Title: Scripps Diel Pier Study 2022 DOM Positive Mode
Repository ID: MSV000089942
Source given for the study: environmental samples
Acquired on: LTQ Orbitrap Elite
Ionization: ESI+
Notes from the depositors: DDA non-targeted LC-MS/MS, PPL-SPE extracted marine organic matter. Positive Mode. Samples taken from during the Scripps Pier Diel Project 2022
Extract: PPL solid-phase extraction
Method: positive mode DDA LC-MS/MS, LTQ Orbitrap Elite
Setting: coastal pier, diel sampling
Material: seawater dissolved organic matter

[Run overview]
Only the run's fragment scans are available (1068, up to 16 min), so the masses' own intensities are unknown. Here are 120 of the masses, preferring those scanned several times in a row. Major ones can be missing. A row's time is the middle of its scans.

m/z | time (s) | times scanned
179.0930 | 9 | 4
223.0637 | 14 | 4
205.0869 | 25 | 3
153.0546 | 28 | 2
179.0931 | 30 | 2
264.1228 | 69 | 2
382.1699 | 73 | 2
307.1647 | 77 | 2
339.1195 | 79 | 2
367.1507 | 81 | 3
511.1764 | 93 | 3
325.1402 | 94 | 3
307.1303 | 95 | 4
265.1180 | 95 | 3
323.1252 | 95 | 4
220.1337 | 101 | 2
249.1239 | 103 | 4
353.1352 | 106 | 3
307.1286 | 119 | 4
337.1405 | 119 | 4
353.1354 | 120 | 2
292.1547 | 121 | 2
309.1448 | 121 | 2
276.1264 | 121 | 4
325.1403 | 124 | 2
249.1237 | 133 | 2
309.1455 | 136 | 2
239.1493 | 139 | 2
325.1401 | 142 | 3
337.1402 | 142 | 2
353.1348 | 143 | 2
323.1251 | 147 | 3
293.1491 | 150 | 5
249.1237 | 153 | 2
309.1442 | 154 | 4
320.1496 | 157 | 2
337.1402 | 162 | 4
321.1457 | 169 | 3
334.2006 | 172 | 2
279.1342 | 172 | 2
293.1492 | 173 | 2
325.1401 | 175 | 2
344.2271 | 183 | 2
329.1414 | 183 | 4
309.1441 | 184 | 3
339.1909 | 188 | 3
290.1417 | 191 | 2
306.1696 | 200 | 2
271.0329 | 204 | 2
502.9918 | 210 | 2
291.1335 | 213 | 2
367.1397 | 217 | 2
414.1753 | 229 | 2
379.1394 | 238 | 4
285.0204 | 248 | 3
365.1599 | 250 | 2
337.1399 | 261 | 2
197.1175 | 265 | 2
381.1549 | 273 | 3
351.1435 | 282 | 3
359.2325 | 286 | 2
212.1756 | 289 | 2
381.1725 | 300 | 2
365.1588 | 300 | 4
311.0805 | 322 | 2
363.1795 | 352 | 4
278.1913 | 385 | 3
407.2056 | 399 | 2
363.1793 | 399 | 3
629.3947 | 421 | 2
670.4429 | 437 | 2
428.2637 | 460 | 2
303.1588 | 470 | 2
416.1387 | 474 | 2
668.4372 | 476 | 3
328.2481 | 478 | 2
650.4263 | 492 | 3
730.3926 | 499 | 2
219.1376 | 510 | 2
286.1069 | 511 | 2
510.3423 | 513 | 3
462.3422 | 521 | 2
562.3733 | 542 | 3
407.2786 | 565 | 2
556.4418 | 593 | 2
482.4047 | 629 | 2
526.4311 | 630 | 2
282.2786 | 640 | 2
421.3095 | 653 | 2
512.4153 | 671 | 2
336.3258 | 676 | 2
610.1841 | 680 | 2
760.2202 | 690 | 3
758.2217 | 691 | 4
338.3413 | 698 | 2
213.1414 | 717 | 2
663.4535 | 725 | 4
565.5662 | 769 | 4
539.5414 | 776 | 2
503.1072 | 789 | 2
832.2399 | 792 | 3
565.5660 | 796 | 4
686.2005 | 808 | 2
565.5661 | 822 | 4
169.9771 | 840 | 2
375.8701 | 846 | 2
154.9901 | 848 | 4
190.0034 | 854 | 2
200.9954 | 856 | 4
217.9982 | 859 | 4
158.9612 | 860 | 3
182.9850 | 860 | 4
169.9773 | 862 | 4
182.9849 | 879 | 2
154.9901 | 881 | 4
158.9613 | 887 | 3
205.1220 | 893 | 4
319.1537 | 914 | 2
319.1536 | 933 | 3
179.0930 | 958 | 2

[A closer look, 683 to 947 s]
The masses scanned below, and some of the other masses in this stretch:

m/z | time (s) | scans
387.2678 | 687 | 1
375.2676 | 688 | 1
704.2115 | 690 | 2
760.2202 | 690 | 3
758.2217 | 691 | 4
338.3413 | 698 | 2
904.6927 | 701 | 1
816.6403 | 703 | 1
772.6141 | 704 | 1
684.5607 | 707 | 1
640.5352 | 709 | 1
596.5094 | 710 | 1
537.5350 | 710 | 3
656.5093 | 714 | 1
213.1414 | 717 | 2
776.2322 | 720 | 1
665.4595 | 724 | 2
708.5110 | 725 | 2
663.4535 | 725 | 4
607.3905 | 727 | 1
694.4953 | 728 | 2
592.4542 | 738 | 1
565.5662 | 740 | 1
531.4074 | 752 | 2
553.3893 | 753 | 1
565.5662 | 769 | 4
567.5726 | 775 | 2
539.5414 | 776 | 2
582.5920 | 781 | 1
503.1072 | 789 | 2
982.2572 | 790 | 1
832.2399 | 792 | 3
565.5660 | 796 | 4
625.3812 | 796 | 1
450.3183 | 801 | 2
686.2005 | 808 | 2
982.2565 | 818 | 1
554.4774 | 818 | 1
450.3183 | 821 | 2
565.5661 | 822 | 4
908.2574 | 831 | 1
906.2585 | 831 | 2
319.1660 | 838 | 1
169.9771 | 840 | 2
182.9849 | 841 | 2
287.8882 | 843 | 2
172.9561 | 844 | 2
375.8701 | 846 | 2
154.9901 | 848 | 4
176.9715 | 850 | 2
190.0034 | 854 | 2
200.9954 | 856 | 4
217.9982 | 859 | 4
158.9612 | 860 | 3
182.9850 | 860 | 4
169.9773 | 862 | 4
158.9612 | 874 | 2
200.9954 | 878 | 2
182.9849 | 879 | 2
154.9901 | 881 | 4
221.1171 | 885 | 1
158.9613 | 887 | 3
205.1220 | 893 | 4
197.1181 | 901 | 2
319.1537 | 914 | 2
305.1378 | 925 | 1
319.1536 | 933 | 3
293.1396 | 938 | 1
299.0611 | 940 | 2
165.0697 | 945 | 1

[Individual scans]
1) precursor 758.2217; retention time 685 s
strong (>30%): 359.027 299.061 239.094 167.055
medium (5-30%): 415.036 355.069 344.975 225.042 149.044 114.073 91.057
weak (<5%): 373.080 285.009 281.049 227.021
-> Likely siloxane background ion.

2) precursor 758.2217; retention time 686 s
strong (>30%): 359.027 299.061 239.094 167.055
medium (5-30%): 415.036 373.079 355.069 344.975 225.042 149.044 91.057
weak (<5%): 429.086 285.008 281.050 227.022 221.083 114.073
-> Likely siloxane background ion.

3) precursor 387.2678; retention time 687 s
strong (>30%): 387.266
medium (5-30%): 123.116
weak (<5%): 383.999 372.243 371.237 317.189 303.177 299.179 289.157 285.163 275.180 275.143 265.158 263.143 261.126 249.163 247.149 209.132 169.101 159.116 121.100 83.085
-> Fragments with one fitting formula: 159.116 C12H15+, 123.116 C9H15+, 121.100 C9H13+, 83.085 C6H11+. Formula candidates: C28H35O+, score 0.50. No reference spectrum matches.

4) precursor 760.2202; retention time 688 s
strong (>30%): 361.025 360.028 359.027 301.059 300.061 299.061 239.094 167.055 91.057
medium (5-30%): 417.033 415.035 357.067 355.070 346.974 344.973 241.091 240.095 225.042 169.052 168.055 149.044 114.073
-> Likely siloxane background ion.

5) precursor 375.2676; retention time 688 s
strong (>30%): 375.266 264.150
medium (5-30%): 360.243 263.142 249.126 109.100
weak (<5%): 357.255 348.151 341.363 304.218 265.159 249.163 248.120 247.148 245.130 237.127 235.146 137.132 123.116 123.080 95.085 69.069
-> Tentative composition C27H35O+.

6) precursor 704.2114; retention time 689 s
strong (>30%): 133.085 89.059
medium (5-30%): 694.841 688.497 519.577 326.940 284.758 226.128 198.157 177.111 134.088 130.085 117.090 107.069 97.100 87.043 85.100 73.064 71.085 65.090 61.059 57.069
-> Fragments with one fitting formula: 133.085 C6H13O3+, 117.090 C6H13O2+, 89.059 C4H9O2+, 87.043 C4H7O2+, 85.100 C6H13+. Commonly read as 133.085 (polyethylene glycol unit), 89.059 (polyethylene glycol unit), though other structures fit. No confident formula. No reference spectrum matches.

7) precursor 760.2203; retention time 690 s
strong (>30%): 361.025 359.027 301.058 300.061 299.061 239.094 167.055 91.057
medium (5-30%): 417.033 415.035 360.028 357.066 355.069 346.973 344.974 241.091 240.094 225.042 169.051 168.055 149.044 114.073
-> Likely siloxane background ion.

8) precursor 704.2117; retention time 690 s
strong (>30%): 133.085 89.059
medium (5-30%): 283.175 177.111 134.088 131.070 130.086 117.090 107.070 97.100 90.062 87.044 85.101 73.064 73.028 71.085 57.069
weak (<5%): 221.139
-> Fragments with one fitting formula: 133.085 C6H13O3+, 89.059 C4H9O2+, 87.044 C4H7O2+, 85.101 C6H13+, 71.085 C5H11+. Commonly read as 133.085 (polyethylene glycol unit), 89.059 (polyethylene glycol unit), though other structures fit. Formula candidates: C40H34NO11+, score 0.24. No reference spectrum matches.

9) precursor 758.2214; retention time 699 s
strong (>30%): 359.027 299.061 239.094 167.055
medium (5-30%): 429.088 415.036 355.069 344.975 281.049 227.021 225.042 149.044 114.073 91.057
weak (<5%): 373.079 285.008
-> Likely siloxane background ion.

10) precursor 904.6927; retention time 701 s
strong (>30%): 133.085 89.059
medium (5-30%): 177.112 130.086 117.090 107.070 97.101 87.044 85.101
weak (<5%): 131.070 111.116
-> C46H98NO15+; most likely C46H94O15 as [M+NH4]+. No structure assigned. Likely class: Organooxygen compounds.
Possible structures for C46H94O15 [M+NH4]+ (probability): CCCCCCCCCCCCCCCCCCOCCOCCOCCOCCOCCOCCOCCOCCOCCOCCOCCOCCOCCOCCO 48%; not listed 52%

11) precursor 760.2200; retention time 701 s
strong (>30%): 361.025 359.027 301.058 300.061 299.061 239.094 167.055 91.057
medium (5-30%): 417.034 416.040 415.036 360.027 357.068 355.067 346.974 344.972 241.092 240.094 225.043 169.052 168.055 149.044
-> Likely siloxane background ion.

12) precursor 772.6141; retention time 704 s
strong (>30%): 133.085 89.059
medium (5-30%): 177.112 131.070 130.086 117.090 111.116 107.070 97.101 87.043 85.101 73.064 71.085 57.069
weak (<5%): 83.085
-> Tentatively CCCCCCCCCCCCCCCCCCOCCOCCOCCOCCOCCOCCOCCOCCOCCOCCOCCO or a related isomer (C40H82O12, [M+NH4]+).

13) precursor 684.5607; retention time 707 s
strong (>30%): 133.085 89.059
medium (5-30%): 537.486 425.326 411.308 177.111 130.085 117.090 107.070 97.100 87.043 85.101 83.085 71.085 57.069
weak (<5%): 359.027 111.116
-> Assigned ions: 85.101 C6H13+, 71.085 C5H11+. Tentatively CCCCCCCCCCCCCCCCCCOCCOCCOCCOCCOCCOCCOCCOCCOCCO or a related isomer (C36H74O10, [M+NH4]+).

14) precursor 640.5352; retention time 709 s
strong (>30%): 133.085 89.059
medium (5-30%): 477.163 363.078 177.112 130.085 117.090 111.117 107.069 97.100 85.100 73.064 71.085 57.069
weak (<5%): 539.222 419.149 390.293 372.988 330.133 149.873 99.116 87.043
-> Tentatively CCCCCCCCCCCCCCCCCCOCCOCCOCCOCCOCCOCCOCCOCCO or a related isomer (C34H70O9, [M+NH4]+). Likely class: Organooxygen compounds.

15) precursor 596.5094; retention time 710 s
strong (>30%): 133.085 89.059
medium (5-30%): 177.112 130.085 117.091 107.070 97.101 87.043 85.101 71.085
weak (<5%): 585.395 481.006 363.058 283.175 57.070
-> C32H70NO8+; most likely C32H66O8 as [M+NH4]+. No structure assigned.
Possible structures for C32H66O8 [M+NH4]+ (probability): CCCCCCCCCCCCCCCCCCOCCOCCOCCOCCOCCOCCOCCO 51%; not listed 49%

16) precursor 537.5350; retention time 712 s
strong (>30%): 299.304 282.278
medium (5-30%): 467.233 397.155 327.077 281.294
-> Likely N-[2-(hexadecanoylamino)ethyl]hexadecanamide, CCCCCCCCCCCCCCCC(=O)NCCNC(=O)CCCCCCCCCCCCCCC or a close isomer (C34H68N2O2, [M+H]+).

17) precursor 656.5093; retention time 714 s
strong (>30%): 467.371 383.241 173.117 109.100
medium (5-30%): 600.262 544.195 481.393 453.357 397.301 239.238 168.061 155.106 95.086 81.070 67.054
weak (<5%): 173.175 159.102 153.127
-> Tentative composition C37H70NO8+.

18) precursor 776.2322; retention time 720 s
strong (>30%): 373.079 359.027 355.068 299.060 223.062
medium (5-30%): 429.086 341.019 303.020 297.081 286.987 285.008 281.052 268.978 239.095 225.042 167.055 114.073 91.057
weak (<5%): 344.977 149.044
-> Likely siloxane background ion.

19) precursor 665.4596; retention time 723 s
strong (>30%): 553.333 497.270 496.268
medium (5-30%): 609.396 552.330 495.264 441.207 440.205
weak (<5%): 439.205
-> Precursor loses C4H8 to 609.396. Tentative composition C42H64O4P+. The selected precursor is its M+2 isotope peak.

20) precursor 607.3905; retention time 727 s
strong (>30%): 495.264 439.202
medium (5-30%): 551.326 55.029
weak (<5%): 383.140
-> Precursor loses C4H8 to 551.326. C38H56O4P+; most likely C38H55O4P as [M+H]+. No structure assigned. Likely class: Organic phosphoric acids and derivatives.
Possible structures for C38H55O4P [M+H]+ (probability): CC(C)(C)c1ccc(OP(=O)(Oc2ccc(C(C)(C)C)cc2C(C)(C)C)Oc2ccc(C(C)(C)C)cc2C(C)(C)C)cc1 (in silico) 16%; (2-tert-butylphenyl) bis(2,4-ditert-butylphenyl) phosphate, CC(C)(C)c1ccc(OP(=O)(Oc2ccccc2C(C)(C)C)Oc2ccc(C(C)(C)C)cc2C(C)(C)C)c(C(C)(C)C)c1 4%; not listed 80%

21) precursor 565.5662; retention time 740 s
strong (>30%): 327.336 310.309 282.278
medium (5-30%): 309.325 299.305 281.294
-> Peaks explained: 327.336 C20H43N2O+, 310.309 C20H40NO+, 282.278 C18H36NO+. Likely N-[2-(hexadecanoylamino)ethyl]octadecanamide, CCCCCCCCCCCCCCCCCC(=O)NCCNC(=O)CCCCCCCCCCCCCCC or a close isomer (C36H72N2O2, [M+H]+). Likely class: Fatty Acyls.

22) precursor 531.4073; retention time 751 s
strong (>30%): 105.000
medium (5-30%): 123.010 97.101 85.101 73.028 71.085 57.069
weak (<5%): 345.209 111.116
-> C30H58O5S, [M+H]+: CCCCCCCCCCCCOC(=O)CCSCCC(=O)OCCCCCCC(O)CCCCC or an isomer (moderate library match). Chain isomers are possible.

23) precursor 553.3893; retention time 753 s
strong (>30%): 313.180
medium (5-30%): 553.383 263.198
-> Appears at about the same time as scan 22, and together they fit one molecule, C30H58O5S, as [M+H]+ there and [M+Na]+ here. The ion is then C30H58NaO5S+.
Possible structures for C30H58O5S [M+Na]+ (probability): Didodecyl 3,3'-sulphinylbispropionate, CCCCCCCCCCCCOC(=O)CC[S+]([O-])CCC(=O)OCCCCCCCCCCCC 29%; not listed 71%

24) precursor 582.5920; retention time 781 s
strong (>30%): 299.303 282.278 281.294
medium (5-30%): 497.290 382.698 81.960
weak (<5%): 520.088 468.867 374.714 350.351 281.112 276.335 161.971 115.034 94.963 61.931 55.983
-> The ion is C36H76N3O2+. This ion alone may not settle the call.

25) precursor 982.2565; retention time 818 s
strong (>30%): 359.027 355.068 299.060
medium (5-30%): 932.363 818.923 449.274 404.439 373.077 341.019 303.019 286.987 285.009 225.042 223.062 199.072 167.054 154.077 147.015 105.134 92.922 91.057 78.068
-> Likely siloxane background ion.

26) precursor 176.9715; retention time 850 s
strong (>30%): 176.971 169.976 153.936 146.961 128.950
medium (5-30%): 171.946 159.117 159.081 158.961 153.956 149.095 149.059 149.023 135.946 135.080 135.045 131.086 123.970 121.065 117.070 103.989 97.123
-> Likely inorganic or metal-containing ion. A better scan would help confirm this.

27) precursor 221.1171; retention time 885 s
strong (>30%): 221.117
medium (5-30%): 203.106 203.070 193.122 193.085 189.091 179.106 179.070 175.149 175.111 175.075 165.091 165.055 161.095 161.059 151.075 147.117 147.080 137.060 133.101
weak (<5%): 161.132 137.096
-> The ion is C13H17O3+.

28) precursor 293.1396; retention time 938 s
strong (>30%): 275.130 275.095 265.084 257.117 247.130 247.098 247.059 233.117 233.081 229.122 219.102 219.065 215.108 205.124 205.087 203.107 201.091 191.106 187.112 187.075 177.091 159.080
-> Precursor loses 2 H2O to 257.117, C2H6O to 247.098, C2H4O2 to 233.117, CH2O2 + H2O to 229.122. No confident formula. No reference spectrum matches.

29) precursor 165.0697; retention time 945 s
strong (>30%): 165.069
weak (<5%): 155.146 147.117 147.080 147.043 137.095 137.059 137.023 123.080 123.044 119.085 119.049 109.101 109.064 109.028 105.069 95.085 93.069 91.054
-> No confident formula. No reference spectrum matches.

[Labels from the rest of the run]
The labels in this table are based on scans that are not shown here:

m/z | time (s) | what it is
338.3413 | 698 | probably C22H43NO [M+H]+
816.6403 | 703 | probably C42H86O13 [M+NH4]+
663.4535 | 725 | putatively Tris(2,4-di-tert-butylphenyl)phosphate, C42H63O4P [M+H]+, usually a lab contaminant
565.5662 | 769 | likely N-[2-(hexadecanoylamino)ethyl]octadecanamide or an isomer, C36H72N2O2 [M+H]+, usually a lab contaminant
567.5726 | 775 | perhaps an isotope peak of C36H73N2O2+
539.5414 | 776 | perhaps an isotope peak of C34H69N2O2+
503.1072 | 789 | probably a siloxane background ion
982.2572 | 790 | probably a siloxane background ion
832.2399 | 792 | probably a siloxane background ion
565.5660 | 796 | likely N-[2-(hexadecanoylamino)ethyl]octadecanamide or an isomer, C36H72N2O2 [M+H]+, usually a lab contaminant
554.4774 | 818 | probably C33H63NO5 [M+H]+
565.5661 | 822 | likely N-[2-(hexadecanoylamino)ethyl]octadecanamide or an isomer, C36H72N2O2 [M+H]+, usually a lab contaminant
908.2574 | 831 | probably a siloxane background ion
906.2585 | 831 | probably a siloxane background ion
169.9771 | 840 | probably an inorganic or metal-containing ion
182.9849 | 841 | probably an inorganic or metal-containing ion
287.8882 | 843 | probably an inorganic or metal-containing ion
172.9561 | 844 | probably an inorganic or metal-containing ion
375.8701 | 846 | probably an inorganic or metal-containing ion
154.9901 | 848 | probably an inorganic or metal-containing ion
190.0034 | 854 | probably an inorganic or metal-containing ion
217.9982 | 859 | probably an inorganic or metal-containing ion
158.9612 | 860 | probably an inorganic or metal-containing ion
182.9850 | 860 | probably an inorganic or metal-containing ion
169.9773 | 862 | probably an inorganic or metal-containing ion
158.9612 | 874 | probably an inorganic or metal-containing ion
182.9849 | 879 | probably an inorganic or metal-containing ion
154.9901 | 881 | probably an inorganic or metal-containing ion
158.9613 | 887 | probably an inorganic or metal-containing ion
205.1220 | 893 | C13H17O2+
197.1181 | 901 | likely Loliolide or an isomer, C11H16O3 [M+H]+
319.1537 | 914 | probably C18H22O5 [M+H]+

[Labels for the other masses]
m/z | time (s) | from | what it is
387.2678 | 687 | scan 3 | unknown
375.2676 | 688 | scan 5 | tentatively C27H35O+
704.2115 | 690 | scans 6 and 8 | unknown
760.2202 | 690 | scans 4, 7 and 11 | probably a siloxane background ion
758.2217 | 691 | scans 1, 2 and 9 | probably a siloxane background ion
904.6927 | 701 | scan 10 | probably C46H94O15 [M+NH4]+
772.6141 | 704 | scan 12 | tentatively CCCCCCCCCCCCCCCCCCOCCOCCOCCOCCOCCOCCOCCOCCOCCOCCOCCO or an isomer, C40H82O12 [M+NH4]+, usually a lab contaminant
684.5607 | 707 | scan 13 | tentatively CCCCCCCCCCCCCCCCCCOCCOCCOCCOCCOCCOCCOCCOCCOCCO or an isomer, C36H74O10 [M+NH4]+, usually a lab contaminant
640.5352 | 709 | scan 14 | tentatively CCCCCCCCCCCCCCCCCCOCCOCCOCCOCCOCCOCCOCCOCCO or an isomer, C34H70O9 [M+NH4]+, usually a lab contaminant
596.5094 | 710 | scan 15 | probably C32H66O8 [M+NH4]+
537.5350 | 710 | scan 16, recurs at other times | likely N-[2-(hexadecanoylamino)ethyl]hexadecanamide or an isomer, C34H68N2O2 [M+H]+, usually a lab contaminant (perhaps background, or a peak's tail)
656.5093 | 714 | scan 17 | tentatively C37H70NO8+
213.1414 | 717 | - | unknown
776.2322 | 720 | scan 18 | probably a siloxane background ion
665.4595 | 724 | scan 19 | perhaps an isotope peak of C42H64O4P+
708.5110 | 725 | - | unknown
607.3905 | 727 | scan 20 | probably C38H55O4P [M+H]+
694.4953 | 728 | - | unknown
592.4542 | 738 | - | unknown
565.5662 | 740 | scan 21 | likely N-[2-(hexadecanoylamino)ethyl]octadecanamide or an isomer, C36H72N2O2 [M+H]+, usually a lab contaminant
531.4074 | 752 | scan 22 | tentatively CCCCCCCCCCCCOC(=O)CCSCCC(=O)OCCCCCCC(O)CCCCC or an isomer, C30H58O5S [M+H]+, usually a lab contaminant
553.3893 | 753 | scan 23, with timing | probably [M+Na]+ of the molecule that gives 531.4074 (tentatively CCCCCCCCCCCCOC(=O)CCSCCC(=O)OCCCCCCC(O)CCCCC or an isomer), usually a lab contaminant
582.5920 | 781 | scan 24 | probably C36H76N3O2+
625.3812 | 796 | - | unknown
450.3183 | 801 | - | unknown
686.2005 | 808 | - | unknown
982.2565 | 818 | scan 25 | probably a siloxane background ion
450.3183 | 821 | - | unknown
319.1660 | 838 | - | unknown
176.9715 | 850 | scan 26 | probably an inorganic or metal-containing ion
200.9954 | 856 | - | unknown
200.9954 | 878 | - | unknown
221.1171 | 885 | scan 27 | C13H17O3+
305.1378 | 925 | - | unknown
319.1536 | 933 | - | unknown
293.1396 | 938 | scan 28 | unknown
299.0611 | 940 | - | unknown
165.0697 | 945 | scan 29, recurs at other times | unknown (perhaps background, or a peak's tail)

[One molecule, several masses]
- At 752 s, 2 masses probably come from one molecule, tentatively CCCCCCCCCCCCOC(=O)CCSCCC(=O)OCCCCCCC(O)CCCCC or an isomer (C30H58O5S), usually a lab contaminant: 531.4074 [M+H]+ and 553.3893 [M+Na]+.